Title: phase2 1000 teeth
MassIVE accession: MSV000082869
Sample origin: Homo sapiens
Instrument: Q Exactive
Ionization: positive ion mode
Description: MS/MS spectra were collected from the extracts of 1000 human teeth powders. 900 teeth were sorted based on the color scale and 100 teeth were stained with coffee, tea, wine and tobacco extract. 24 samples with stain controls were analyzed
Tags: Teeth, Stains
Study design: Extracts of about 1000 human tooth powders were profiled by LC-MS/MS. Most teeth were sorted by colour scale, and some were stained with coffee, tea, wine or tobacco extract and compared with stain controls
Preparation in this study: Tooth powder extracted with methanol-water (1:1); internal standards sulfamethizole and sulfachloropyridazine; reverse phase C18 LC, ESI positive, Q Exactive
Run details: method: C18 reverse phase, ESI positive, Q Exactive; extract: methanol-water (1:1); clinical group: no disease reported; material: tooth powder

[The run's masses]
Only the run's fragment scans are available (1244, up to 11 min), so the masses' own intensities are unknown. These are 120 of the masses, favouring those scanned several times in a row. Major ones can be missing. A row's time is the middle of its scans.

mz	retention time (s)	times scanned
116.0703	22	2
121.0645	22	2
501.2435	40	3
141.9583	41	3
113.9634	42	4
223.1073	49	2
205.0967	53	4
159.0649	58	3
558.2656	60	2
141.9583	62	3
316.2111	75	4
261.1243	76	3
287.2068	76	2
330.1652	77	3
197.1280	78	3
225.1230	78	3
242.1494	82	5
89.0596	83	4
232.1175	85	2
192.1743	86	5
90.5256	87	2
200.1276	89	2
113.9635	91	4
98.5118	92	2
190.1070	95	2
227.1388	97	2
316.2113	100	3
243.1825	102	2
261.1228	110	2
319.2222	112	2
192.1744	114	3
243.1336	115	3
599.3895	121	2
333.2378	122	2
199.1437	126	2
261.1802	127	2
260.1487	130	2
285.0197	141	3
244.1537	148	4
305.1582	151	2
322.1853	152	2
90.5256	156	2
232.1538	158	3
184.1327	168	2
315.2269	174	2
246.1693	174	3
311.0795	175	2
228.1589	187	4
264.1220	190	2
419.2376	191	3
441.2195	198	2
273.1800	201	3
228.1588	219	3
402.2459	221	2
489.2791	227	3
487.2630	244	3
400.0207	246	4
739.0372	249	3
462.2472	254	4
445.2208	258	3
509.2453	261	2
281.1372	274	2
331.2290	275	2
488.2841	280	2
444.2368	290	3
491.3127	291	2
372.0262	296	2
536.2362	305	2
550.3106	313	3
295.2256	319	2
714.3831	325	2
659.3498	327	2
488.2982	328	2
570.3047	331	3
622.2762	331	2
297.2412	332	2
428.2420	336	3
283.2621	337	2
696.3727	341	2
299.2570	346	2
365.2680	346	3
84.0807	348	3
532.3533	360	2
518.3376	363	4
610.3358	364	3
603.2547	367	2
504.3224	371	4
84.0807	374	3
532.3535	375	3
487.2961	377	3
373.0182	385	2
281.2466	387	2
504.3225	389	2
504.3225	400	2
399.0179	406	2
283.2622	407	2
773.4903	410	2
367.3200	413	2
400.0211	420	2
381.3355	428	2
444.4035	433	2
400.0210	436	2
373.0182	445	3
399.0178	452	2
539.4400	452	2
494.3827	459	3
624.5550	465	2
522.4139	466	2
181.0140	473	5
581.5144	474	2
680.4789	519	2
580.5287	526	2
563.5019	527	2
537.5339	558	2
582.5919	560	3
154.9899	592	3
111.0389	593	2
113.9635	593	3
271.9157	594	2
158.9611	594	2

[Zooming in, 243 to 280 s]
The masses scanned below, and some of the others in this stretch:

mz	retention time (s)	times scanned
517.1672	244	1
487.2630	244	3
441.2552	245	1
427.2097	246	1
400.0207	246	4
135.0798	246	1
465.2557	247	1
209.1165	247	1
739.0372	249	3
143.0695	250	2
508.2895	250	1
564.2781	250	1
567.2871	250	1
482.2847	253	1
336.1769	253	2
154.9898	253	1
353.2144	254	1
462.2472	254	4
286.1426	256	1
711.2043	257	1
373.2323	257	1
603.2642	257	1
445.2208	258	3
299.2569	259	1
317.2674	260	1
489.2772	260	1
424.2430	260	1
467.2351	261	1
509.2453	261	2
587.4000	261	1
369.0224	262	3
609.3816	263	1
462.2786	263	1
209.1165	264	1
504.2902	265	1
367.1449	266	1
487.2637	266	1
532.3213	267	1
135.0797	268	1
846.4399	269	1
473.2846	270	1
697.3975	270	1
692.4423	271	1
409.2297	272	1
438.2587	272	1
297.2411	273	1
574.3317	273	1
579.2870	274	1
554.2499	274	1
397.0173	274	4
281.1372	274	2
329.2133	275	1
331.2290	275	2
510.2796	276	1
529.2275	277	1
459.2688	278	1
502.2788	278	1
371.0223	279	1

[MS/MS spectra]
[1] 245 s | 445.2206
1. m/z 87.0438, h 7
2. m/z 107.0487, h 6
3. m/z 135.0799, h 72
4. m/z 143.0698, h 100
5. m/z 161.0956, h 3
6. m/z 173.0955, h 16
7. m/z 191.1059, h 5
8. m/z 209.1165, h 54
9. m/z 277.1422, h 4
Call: Ion C25H33O7+, likely [M+H]+ of C25H32O7; structure open. (p = 0.98). Class: Benzene and substituted derivatives.
Peaks:
87.0438 C4H7O2+
107.0487 C7H7O+
135.0799 C9H11O+
143.0698 C7H11O3+
173.0955 C12H13O+
191.1059 C12H15O2+
209.1165 C12H17O3+
Structure candidates for C25H32O7 [M+H]+, most likely first:
C=C(C)C(=O)OCC(O)COc1ccc(C(C)(C)c2ccc(OCC(O)CO)cc2)cc1 (in silico): 0.19
CC=CC(=O)OCC(O)COc1ccc(C(C)(C)c2ccc(OCC(O)CO)cc2)cc1 (in silico): 0.03
other: 0.78

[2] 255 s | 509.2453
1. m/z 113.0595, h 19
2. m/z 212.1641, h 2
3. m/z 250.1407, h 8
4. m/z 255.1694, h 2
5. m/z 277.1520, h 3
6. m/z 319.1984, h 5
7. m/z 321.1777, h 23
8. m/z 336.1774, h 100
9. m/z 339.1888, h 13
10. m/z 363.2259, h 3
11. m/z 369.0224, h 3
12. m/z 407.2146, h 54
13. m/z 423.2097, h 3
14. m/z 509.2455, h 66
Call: Ion C23H38N2NaO9+, likely [M+Na]+ of C23H38N2O9; structure open. A better scan would help confirm this. (p = 0.72).
Peaks:
113.0595 C6H9O2+
250.1407 C12H21NNaO3+
319.1984 C16H28N2NaO3+
321.1777 C15H26N2NaO4+
336.1774 C16H27NNaO5+
339.1888 C15H28N2NaO5+
407.2146 C19H32N2NaO6+
509.2455 precursor

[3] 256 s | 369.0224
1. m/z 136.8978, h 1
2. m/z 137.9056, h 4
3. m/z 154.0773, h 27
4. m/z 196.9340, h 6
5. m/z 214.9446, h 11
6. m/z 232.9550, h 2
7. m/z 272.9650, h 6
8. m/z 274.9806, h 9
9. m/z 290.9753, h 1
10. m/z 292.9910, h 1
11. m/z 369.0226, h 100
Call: Likely inorganic or metal-containing ion. (p = 0.80)

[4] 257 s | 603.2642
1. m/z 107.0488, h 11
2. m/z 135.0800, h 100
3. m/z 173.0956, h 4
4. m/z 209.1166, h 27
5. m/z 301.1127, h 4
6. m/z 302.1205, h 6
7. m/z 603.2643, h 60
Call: Ranked ion formulas (unconfirmed): C28H43O14+ 0.73. If right, neutral C28H42O14, [M+H]+. Assuming C28H43O14+: peaks explained: 301.1127 C10H21O10+, 209.1166 C12H17O3+, 135.0800 C9H11O+, 107.0488 C7H7O+.

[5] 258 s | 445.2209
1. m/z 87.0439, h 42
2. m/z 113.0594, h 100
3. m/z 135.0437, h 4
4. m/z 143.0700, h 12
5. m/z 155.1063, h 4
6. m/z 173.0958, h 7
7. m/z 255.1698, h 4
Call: Ion C25H33O7+, likely [M+H]+ of C25H32O7; structure open. (p = 0.85). Class: Benzene and substituted derivatives.
Peaks:
87.0439 C4H7O2+
113.0594 C6H9O2+
143.0700 C7H11O3+
173.0958 C12H13O+
Structure candidates for C25H32O7 [M+H]+, most likely first:
C=C(C)C(=O)OCC(O)COc1ccc(C(C)(C)c2ccc(OCC(O)CO)cc2)cc1 (in silico): 0.10
other: 0.90

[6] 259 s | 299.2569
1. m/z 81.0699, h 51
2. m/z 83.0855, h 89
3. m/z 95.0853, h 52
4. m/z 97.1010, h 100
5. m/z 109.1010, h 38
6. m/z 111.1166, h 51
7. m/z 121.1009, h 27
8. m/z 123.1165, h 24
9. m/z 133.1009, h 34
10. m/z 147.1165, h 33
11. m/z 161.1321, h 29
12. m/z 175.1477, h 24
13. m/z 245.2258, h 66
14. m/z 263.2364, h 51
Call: Ion C18H35O3+, likely [M+H]+ of C18H34O3; structure open. (p = 0.79).
Peaks:
81.0699 C6H9+
83.0855 C6H11+
95.0853 C7H11+
97.1010 C7H13+
109.1010 C8H13+
111.1166 C8H15+
121.1009 C9H13+
123.1165 C9H15+
133.1009 C10H13+
147.1165 C11H15+
161.1321 C12H17+
245.2258 C18H29+
263.2364 C18H31O+
Structure candidates for C18H34O3 [M+H]+, most likely first:
FA 18:1+1O, CCCCCCCCC1OC1CCCCCCCC(=O)O: 0.31
10-Oxooctadecanoic acid, CCCCCCCCC(=O)CCCCCCCCC(=O)O: 0.05
12-Oxooctadecanoic acid, CCCCCCC(=O)CCCCCCCCCCC(=O)O: 0.04
other: 0.60

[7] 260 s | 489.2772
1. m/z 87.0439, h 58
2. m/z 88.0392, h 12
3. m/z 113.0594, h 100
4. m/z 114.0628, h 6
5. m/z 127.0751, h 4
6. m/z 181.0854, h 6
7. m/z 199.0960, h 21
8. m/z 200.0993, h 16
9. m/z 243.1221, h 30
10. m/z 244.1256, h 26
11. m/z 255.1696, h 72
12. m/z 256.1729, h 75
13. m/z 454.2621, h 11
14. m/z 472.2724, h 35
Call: Low-mass fragments fit 113.0594 C6H9O2+, 88.0392 C3H6NO2+, 87.0439 C4H7O2+.

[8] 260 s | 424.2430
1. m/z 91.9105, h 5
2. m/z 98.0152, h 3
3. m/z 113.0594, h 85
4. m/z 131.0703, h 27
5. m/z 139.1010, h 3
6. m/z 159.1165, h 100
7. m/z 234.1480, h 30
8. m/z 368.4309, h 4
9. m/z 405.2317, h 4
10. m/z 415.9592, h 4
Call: Best ion formula, uncertain: C21H34N3O6+. (p = 0.51).
Peaks:
113.0594 C6H9O2+
131.0703 C6H11O3+
159.1165 C12H15+
234.1480 C14H20NO2+
Structure candidates for C21H30N2O6 [M+NH4]+, most likely first:
C=C(C)C(=O)OCCOC(=O)NC(C)(C)c1cccc(C(C)(C)NC(=O)OC)c1: 0.14
other: 0.86

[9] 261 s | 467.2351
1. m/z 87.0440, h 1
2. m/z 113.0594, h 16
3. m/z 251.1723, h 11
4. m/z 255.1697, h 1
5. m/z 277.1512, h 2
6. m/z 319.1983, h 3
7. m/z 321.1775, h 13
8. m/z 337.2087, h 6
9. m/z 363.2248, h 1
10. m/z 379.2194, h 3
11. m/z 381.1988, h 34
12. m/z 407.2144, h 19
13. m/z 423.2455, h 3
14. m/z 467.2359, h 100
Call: Ion C21H36N2NaO8+, likely [M+Na]+ of C21H36N2O8; structure open. (p = 0.84). Class: Carboxylic acids and derivatives.
Peaks:
113.0594 C6H9O2+
251.1723 C12H24N2NaO2+
277.1512 C13H22N2NaO3+
319.1983 C16H28N2NaO3+
321.1775 C15H26N2NaO4+
337.2087 C16H30N2NaO4+
379.2194 C18H32N2NaO5+
381.1988 C17H30N2NaO6+
407.2144 C19H32N2NaO6+
423.2455 C20H36N2NaO6+
467.2359 precursor

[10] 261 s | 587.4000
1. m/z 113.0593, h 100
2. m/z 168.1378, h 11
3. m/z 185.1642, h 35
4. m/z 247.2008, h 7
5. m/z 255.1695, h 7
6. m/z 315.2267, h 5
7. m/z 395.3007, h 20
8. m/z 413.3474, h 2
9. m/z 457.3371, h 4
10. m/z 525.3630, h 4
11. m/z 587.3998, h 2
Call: Ion C29H55N4O8+, likely [M+H]+ of C29H54N4O8; structure open. (p = 0.89). Class: Carboxylic acids and derivatives.
Peaks:
113.0593 C6H9O2+
168.1378 C10H18NO+
185.1642 C10H21N2O+
247.2008 C12H27N2O3+
255.1695 C13H23N2O3+
315.2267 C16H31N2O4+
457.3371 C23H45N4O5+
587.3998 precursor

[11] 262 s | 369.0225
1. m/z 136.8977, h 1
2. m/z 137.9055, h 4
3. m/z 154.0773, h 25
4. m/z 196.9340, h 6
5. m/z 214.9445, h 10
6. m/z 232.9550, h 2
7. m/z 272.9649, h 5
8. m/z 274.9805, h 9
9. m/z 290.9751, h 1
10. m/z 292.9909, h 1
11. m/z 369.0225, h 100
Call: Likely inorganic or metal-containing ion. (p = 0.80)

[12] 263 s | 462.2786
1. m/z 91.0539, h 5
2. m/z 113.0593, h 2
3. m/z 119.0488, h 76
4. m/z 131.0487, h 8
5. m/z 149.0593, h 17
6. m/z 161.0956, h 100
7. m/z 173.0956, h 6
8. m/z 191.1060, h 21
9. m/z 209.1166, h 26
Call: Appears at about the same time as scan 9, and the two masses fit one molecule, C21H36N2O8, as [M+Na]+ there and [M+NH4]+ here. So this ion is probably C21H40N3O8+.
Peaks:
91.0539 C7H7+
119.0488 C8H7O+
131.0487 C9H7O+
149.0593 C9H9O2+
161.0956 C11H13O+
173.0956 C12H13O+
191.1060 C12H15O2+
209.1166 C12H17O3+

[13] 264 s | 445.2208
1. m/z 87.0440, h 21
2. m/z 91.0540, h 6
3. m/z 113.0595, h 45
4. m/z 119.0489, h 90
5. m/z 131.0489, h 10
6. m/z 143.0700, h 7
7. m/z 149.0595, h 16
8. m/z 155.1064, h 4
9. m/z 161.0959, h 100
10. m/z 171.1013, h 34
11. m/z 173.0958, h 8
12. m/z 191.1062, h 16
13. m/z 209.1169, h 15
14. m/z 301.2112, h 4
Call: Ion C25H33O7+, likely [M+H]+ of C25H32O7; structure open. (p = 0.77). Class: Benzene and substituted derivatives.
Peaks:
87.0440 C4H7O2+
91.0540 C7H7+
113.0595 C6H9O2+
119.0489 C8H7O+
131.0489 C9H7O+
143.0700 C7H11O3+
149.0595 C9H9O2+
155.1064 C9H15O2+
161.0959 C11H13O+
171.1013 C9H15O3+
173.0958 C12H13O+
191.1062 C12H15O2+
209.1169 C12H17O3+
Structure candidates for C25H32O7 [M+H]+, most likely first:
C=C(C)C(=O)OCC(O)COc1ccc(C(C)(C)c2ccc(OCC(O)CO)cc2)cc1 (in silico): 0.11
CC(C)(c1ccc(OCC(O)COCOCC2CO2)cc1)c1ccc(OCC2CO2)cc1: 0.07
C=CC(=O)OCC(O)COc1ccc(C(C)(C)c2ccc(OCC(O)COC)cc2)cc1: 0.03
other: 0.79

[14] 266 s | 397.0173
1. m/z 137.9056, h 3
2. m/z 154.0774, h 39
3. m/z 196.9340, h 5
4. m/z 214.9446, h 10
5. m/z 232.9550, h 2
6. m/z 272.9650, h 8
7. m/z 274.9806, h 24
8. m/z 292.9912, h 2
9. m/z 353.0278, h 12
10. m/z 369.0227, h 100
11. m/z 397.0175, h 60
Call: Ranked ion formulas (unconfirmed): C19H14BrN2O3+ 0.32. Mass differences fit CO to 369.0227, CO2 to 353.0278.

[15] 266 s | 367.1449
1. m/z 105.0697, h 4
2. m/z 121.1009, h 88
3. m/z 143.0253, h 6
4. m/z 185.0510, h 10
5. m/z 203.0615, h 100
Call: Ranked ion formulas (unconfirmed): C21H20FN2O3+ 0.34. Low-mass fragments fit 121.1009 C9H13+.

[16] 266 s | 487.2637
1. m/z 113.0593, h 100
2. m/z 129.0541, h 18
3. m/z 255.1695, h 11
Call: Composition C23H39N2O9+; not identified further. (p = 0.99). Class: Carboxylic acids and derivatives.
Peaks:
113.0593 C6H9O2+
129.0541 C6H9O3+
255.1695 C13H23N2O3+

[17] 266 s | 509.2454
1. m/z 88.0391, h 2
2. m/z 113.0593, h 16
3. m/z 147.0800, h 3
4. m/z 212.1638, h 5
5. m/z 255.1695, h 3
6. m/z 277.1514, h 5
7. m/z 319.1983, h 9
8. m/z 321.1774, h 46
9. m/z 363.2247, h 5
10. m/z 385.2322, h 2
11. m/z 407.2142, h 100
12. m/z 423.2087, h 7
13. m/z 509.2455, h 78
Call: Ion C23H38N2NaO9+, likely [M+Na]+ of C23H38N2O9; structure open. (p = 0.80). Class: Carboxylic acids and derivatives.
Peaks:
113.0593 C6H9O2+
212.1638 C12H22NO2+
277.1514 C13H22N2NaO3+
319.1983 C16H28N2NaO3+
321.1774 C15H26N2NaO4+
363.2247 C18H32N2NaO4+
407.2142 C19H32N2NaO6+
423.2087 C19H32N2NaO7+
509.2455 precursor

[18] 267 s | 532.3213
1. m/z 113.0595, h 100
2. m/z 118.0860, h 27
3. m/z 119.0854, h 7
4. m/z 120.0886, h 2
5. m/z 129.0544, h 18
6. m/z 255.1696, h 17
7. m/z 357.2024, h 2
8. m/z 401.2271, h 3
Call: Best ion formula, uncertain: C25H46N3O9+. (p = 0.51).
Peaks:
113.0595 C6H9O2+
118.0860 C5H12NO2+
119.0854 C9H11+
129.0544 C6H9O3+
255.1696 C13H23N2O3+

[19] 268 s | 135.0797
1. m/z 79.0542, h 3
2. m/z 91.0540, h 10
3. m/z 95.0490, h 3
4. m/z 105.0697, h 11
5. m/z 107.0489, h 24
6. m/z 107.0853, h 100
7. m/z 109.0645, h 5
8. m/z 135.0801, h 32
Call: Ion C9H11O+, likely [M+H]+ of C9H10O; structure open. (p = 0.87). Class: Benzene and substituted derivatives.
Peaks:
91.0540 C7H7+
105.0697 C8H9+
107.0489 C7H7O+
107.0853 C8H11+
109.0645 C7H9O+
135.0801 precursor
Structure candidates for C9H10O [M+H]+, most likely first:
3,4-Dimethylbenzaldehyde, Cc1ccc(C=O)cc1C: 0.15
2,4-Dimethylbenzaldehyde, Cc1ccc(C=O)c(C)c1: 0.07
3,5-Dimethylbenzaldehyde, Cc1cc(C)cc(C=O)c1: 0.04
other: 0.74

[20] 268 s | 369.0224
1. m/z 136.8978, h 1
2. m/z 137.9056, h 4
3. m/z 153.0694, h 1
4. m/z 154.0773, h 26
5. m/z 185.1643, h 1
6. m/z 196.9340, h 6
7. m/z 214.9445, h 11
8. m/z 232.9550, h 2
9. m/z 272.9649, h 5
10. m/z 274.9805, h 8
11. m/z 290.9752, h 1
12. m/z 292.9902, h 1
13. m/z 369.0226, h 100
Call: Likely inorganic or metal-containing ion. (p = 0.80)

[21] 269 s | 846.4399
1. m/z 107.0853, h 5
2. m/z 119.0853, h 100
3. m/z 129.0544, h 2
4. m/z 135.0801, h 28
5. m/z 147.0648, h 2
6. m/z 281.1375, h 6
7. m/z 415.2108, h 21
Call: [2M+NH4]+ of C24H30O6; a weak lead is Dimethyldibenzylidene sorbitol, Cc1ccc(C2OC3COC(c4ccc(C)c(C)c4)OC3C(C(O)CO)O2)cc1C or something close to it. Another ion of the same compound would help confirm this. (p = 0.52).
Peaks:
107.0853 C8H11+
119.0853 C9H11+
135.0801 C9H11O+
281.1375 C15H21O5+
415.2108 C24H31O6+

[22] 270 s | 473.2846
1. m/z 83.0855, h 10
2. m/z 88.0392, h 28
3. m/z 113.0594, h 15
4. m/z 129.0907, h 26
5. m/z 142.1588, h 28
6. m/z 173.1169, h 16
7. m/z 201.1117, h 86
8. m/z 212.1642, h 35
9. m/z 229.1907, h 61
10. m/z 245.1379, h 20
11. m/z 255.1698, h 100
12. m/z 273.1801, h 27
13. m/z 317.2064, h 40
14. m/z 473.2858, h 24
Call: Best ion formula, uncertain: C23H41N2O8+. (p = 0.51).
Peaks:
83.0855 C6H11+
88.0392 C3H6NO2+
113.0594 C6H9O2+
129.0907 C7H13O2+
142.1588 C9H20N+
173.1169 C9H17O3+
201.1117 C10H17O4+
212.1642 C12H22NO2+
229.1907 C12H25N2O2+
245.1379 C12H21O5+
255.1698 C13H23N2O3+
273.1801 C13H25N2O4+
317.2064 C15H29N2O5+
473.2858 precursor

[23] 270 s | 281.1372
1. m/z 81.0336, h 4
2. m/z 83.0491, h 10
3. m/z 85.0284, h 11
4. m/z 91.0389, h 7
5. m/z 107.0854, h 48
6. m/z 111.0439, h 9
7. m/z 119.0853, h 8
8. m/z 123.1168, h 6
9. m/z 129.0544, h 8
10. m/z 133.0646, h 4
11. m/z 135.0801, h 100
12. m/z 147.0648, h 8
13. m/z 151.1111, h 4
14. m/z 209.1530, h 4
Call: Composition C15H21O5+; not identified further. (p = 0.99).
Peaks:
81.0336 C5H5O+
83.0491 C5H7O+
85.0284 C4H5O2+
91.0389 C3H7O3+
107.0854 C8H11+
111.0439 C6H7O2+
119.0853 C9H11+
123.1168 C9H15+
129.0544 C6H9O3+
133.0646 C9H9O+
135.0801 C9H11O+
147.0648 C6H11O4+
209.1530 C13H21O2+
Structure candidates for C15H22O6 [M+H-H2O]+, most likely first:
Cc1ccc(C2OC(CO)C(O)C(C(O)CO)O2)cc1C: 0.09
Cc1ccc(C2OCC(O)C(C(O)C(O)CO)O2)c(C)c1: 0.05
other: 0.86

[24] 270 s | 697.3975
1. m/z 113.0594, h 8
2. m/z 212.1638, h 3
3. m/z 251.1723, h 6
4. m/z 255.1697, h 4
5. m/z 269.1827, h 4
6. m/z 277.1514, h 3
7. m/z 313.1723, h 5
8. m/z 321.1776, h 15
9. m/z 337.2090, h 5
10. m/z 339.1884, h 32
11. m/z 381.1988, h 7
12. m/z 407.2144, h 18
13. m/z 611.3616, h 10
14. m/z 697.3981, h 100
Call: Best ion formula, uncertain: C32H58N4NaO11+. (p = 0.53).
Peaks:
113.0594 C6H9O2+
212.1638 C12H22NO2+
251.1723 C12H24N2NaO2+
255.1697 C13H23N2O3+
269.1827 C12H26N2NaO3+
277.1514 C13H22N2NaO3+
337.2090 C16H30N2NaO4+
339.1884 C15H28N2NaO5+
697.3981 precursor

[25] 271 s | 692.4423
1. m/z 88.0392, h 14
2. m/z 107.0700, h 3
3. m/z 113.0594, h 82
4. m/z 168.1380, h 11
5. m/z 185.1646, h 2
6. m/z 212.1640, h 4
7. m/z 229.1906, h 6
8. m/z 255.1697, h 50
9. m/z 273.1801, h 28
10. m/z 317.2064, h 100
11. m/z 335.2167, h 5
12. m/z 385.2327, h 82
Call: Ion C32H62N5O11+, likely [M+NH4]+ of C32H58N4O11; structure open. (p = 0.84). Class: Carboxylic acids and derivatives.
Peaks:
88.0392 C3H6NO2+
113.0594 C6H9O2+
168.1380 C10H18NO+
229.1906 C12H25N2O2+
255.1697 C13H23N2O3+
273.1801 C13H25N2O4+
317.2064 C15H29N2O5+
335.2167 C15H31N2O6+
385.2327 C19H33N2O6+

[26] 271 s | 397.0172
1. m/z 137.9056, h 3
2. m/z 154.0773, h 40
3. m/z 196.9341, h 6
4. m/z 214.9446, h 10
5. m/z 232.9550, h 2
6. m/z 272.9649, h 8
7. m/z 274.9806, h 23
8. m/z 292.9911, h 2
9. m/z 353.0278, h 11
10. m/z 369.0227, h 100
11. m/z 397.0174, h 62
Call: Ranked ion formulas (unconfirmed): C19H14BrN2O3+ 0.32. Mass differences fit CO to 369.0227, CO2 to 353.0278.

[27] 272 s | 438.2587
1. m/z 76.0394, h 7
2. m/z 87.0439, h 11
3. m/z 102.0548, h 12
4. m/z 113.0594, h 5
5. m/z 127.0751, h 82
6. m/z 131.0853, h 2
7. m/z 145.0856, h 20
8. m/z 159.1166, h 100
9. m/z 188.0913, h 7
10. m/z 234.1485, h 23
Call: Ranked ion formulas (unconfirmed): C22H36N3O6+ 0.67; C20H41NO7P+ 0.08. If right, neutral C22H35N3O6, [M+H]+. Assuming C22H36N3O6+: fragments: 234.1485 C14H20NO2+, 188.0913 C8H14NO4+, 159.1166 C12H15+, 145.0856 C7H13O3+, 127.0751 C7H11O2+, 113.0594 C6H9O2+, 102.0548 C4H8NO2+, 87.0439 C4H7O2+, 76.0394 C2H6NO2+.

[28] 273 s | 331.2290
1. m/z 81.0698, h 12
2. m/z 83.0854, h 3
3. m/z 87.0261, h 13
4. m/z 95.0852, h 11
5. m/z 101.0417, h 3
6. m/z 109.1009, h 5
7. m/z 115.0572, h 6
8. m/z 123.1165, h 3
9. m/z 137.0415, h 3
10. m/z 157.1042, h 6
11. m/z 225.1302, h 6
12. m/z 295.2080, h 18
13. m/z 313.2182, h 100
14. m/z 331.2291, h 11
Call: Ion C18H35O3S+, likely [M+H]+ of C18H34O3S; structure open. (p = 0.81).
Peaks:
81.0698 C6H9+
87.0261 C4H7S+
95.0852 C7H11+
109.1009 C8H13+
115.0572 C6H11S+
157.1042 C9H17S+
295.2080 C18H31OS+
313.2182 C18H33O2S+
331.2291 precursor
Structure candidates for C18H34O3S [M+H]+, most likely first:
O=C(O)CCCCCCCC1CCC(CCCCCCO)S1 (in silico): 0.07
8-[3-[(2R)-2-hydroxyoctyl]thiiran-2-yl]octanoic acid, CCCCCCC(O)CC1SC1CCCCCCCC(=O)O: 0.04
other: 0.89

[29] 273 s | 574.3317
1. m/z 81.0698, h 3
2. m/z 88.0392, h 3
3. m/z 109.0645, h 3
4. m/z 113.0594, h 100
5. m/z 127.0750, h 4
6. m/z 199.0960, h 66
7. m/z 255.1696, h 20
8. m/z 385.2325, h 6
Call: Ranked ion formulas (unconfirmed): C27H48N3O10+ 0.69. If right, neutral C27H47N3O10, [M+H]+. Assuming C27H48N3O10+: assigned product ions: 385.2325 C19H33N2O6+, 255.1696 C13H23N2O3+, 199.0960 C10H15O4+, 113.0594 C6H9O2+.

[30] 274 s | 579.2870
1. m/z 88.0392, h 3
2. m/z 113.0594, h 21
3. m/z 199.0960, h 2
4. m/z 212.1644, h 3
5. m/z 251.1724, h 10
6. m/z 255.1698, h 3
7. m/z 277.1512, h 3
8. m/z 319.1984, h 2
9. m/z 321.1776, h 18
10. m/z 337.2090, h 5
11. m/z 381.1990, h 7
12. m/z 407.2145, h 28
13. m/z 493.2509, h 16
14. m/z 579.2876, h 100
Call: Low-mass fragments fit 113.0594 C6H9O2+, 88.0392 C3H6NO2+.

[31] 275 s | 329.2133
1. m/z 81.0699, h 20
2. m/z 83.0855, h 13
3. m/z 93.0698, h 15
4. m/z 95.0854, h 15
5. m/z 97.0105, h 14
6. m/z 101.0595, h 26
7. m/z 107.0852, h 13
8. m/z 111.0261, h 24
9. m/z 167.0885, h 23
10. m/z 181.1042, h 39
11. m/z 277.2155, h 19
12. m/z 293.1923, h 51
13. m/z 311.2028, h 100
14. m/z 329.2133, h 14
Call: Best ion formula, uncertain: C18H33O3S+. (p = 0.76).
Peaks:
81.0699 C6H9+
83.0855 C6H11+
93.0698 C7H9+
95.0854 C7H11+
97.0105 C5H5S+
101.0595 C5H9O2+
107.0852 C8H11+
111.0261 C6H7S+
167.0885 C10H15S+
181.1042 C11H17S+
277.2155 C18H29O2+
293.1923 C18H29OS+
311.2028 C18H31O2S+
329.2133 precursor

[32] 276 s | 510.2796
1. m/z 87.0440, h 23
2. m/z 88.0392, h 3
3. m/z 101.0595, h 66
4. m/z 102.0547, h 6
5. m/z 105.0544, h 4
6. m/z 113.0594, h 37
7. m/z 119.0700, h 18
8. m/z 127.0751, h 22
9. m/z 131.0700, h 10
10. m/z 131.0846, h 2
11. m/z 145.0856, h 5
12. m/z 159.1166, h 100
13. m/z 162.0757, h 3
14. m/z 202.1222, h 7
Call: Best ion formula, uncertain: C25H40N3O8+. (p = 0.80).
Peaks:
87.0440 C4H7O2+
101.0595 C5H9O2+
102.0547 C4H8NO2+
113.0594 C6H9O2+
119.0700 C5H11O3+
127.0751 C7H11O2+
131.0700 C6H11O3+
145.0856 C7H13O3+
159.1166 C12H15+
202.1222 C13H16NO+

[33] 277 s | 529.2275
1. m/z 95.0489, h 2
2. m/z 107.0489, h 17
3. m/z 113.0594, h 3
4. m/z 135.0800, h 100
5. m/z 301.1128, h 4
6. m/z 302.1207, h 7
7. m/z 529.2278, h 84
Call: Ranked ion formulas (unconfirmed): C25H37O12+ 0.80; C36H34O2P+ 0.09. If right, neutral C25H36O12, [M+H]+. Assuming C25H37O12+: assigned product ions: 135.0800 C9H11O+, 107.0489 C7H7O+.

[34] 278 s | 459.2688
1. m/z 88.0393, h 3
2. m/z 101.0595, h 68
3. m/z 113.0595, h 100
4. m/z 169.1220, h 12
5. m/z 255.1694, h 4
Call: Ion C22H39N2O8+, likely [M+H]+ of C22H38N2O8; structure open. (p = 0.84).
Peaks:
101.0595 C5H9O2+
113.0595 C6H9O2+
169.1220 C10H17O2+
255.1694 C13H23N2O3+

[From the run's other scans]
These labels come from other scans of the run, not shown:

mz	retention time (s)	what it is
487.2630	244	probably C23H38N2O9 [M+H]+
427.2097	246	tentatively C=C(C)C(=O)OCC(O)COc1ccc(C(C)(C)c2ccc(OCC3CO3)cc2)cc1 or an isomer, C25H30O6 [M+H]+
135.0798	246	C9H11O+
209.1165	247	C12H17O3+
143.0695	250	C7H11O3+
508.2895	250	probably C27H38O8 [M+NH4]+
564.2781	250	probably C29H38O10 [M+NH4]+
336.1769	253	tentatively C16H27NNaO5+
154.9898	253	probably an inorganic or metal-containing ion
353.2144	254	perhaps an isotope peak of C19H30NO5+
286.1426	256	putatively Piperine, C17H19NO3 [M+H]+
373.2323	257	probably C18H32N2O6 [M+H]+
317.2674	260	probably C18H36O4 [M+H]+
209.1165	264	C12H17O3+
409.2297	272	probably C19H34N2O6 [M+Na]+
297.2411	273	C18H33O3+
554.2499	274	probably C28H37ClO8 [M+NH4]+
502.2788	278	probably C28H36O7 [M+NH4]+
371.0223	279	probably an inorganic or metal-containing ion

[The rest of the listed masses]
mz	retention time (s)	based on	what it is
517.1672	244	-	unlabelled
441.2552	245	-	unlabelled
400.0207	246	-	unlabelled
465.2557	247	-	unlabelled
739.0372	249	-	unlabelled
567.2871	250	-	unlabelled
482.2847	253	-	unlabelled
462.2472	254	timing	probably [M+NH4]+ of the molecule that gives 445.2208 (C25H32O7)
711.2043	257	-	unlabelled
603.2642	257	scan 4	unlabelled
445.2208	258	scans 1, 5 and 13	probably C25H32O7 [M+H]+
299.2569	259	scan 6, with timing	probably [M+H-H2O]+ of the molecule that gives 317.2674 (C18H36O4)
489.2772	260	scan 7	unlabelled
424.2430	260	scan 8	tentatively C21H34N3O6+
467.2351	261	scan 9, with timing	probably [M+Na]+ of the molecule that gives 462.2786 (C21H36N2O8)
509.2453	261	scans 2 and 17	probably C23H38N2O9 [M+Na]+
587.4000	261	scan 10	probably C29H54N4O8 [M+H]+
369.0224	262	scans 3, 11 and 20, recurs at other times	probably an inorganic or metal-containing ion (perhaps background, or a peak's tail)
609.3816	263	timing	probably [M+Na]+ of the molecule that gives 587.4000 (C29H54N4O8)
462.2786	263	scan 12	probably C21H36N2O8 [M+NH4]+
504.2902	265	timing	probably [M+NH4]+ of the molecule that gives 509.2453 (C23H38N2O9)
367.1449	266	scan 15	unlabelled
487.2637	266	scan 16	C23H39N2O9+
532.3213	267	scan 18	tentatively C25H46N3O9+
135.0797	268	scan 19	probably C9H10O [M+H]+
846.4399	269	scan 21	tentatively Dimethyldibenzylidene sorbitol or an isomer, C24H30O6 [2M+NH4]+
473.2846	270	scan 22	tentatively C23H41N2O8+
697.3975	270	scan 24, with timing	probably [M+Na]+ of the molecule that gives 692.4423 (C32H58N4O11)
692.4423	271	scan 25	probably C32H58N4O11 [M+NH4]+
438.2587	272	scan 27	unlabelled
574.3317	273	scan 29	unlabelled
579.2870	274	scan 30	unlabelled
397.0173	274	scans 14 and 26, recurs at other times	unlabelled (perhaps background, or a peak's tail)
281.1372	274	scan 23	C15H21O5+
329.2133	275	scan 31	tentatively C18H33O3S+
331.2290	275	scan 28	probably C18H34O3S [M+H]+
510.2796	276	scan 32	tentatively C25H40N3O8+
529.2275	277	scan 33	unlabelled
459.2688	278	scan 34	probably C22H38N2O8 [M+H]+

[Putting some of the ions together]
- At 258 s, 2 masses probably come from one molecule, C25H32O7: 445.2208 [M+H]+ and 462.2472 [M+NH4]+.
- At 260 s, 2 masses probably come from one molecule, C18H36O4: 317.2674 [M+H]+ and 299.2569 [M+H-H2O]+.
- At 261 s, 2 masses probably come from one molecule, C23H38N2O9: 509.2453 [M+Na]+ and 504.2902 [M+NH4]+.
- At 261 s, 2 masses probably come from one molecule, C29H54N4O8: 587.4000 [M+H]+ and 609.3816 [M+Na]+.
- At 263 s, 2 masses probably come from one molecule, C21H36N2O8: 462.2786 [M+NH4]+ and 467.2351 [M+Na]+.
- At 271 s, 2 masses probably come from one molecule, C32H58N4O11: 692.4423 [M+NH4]+ and 697.3975 [M+Na]+.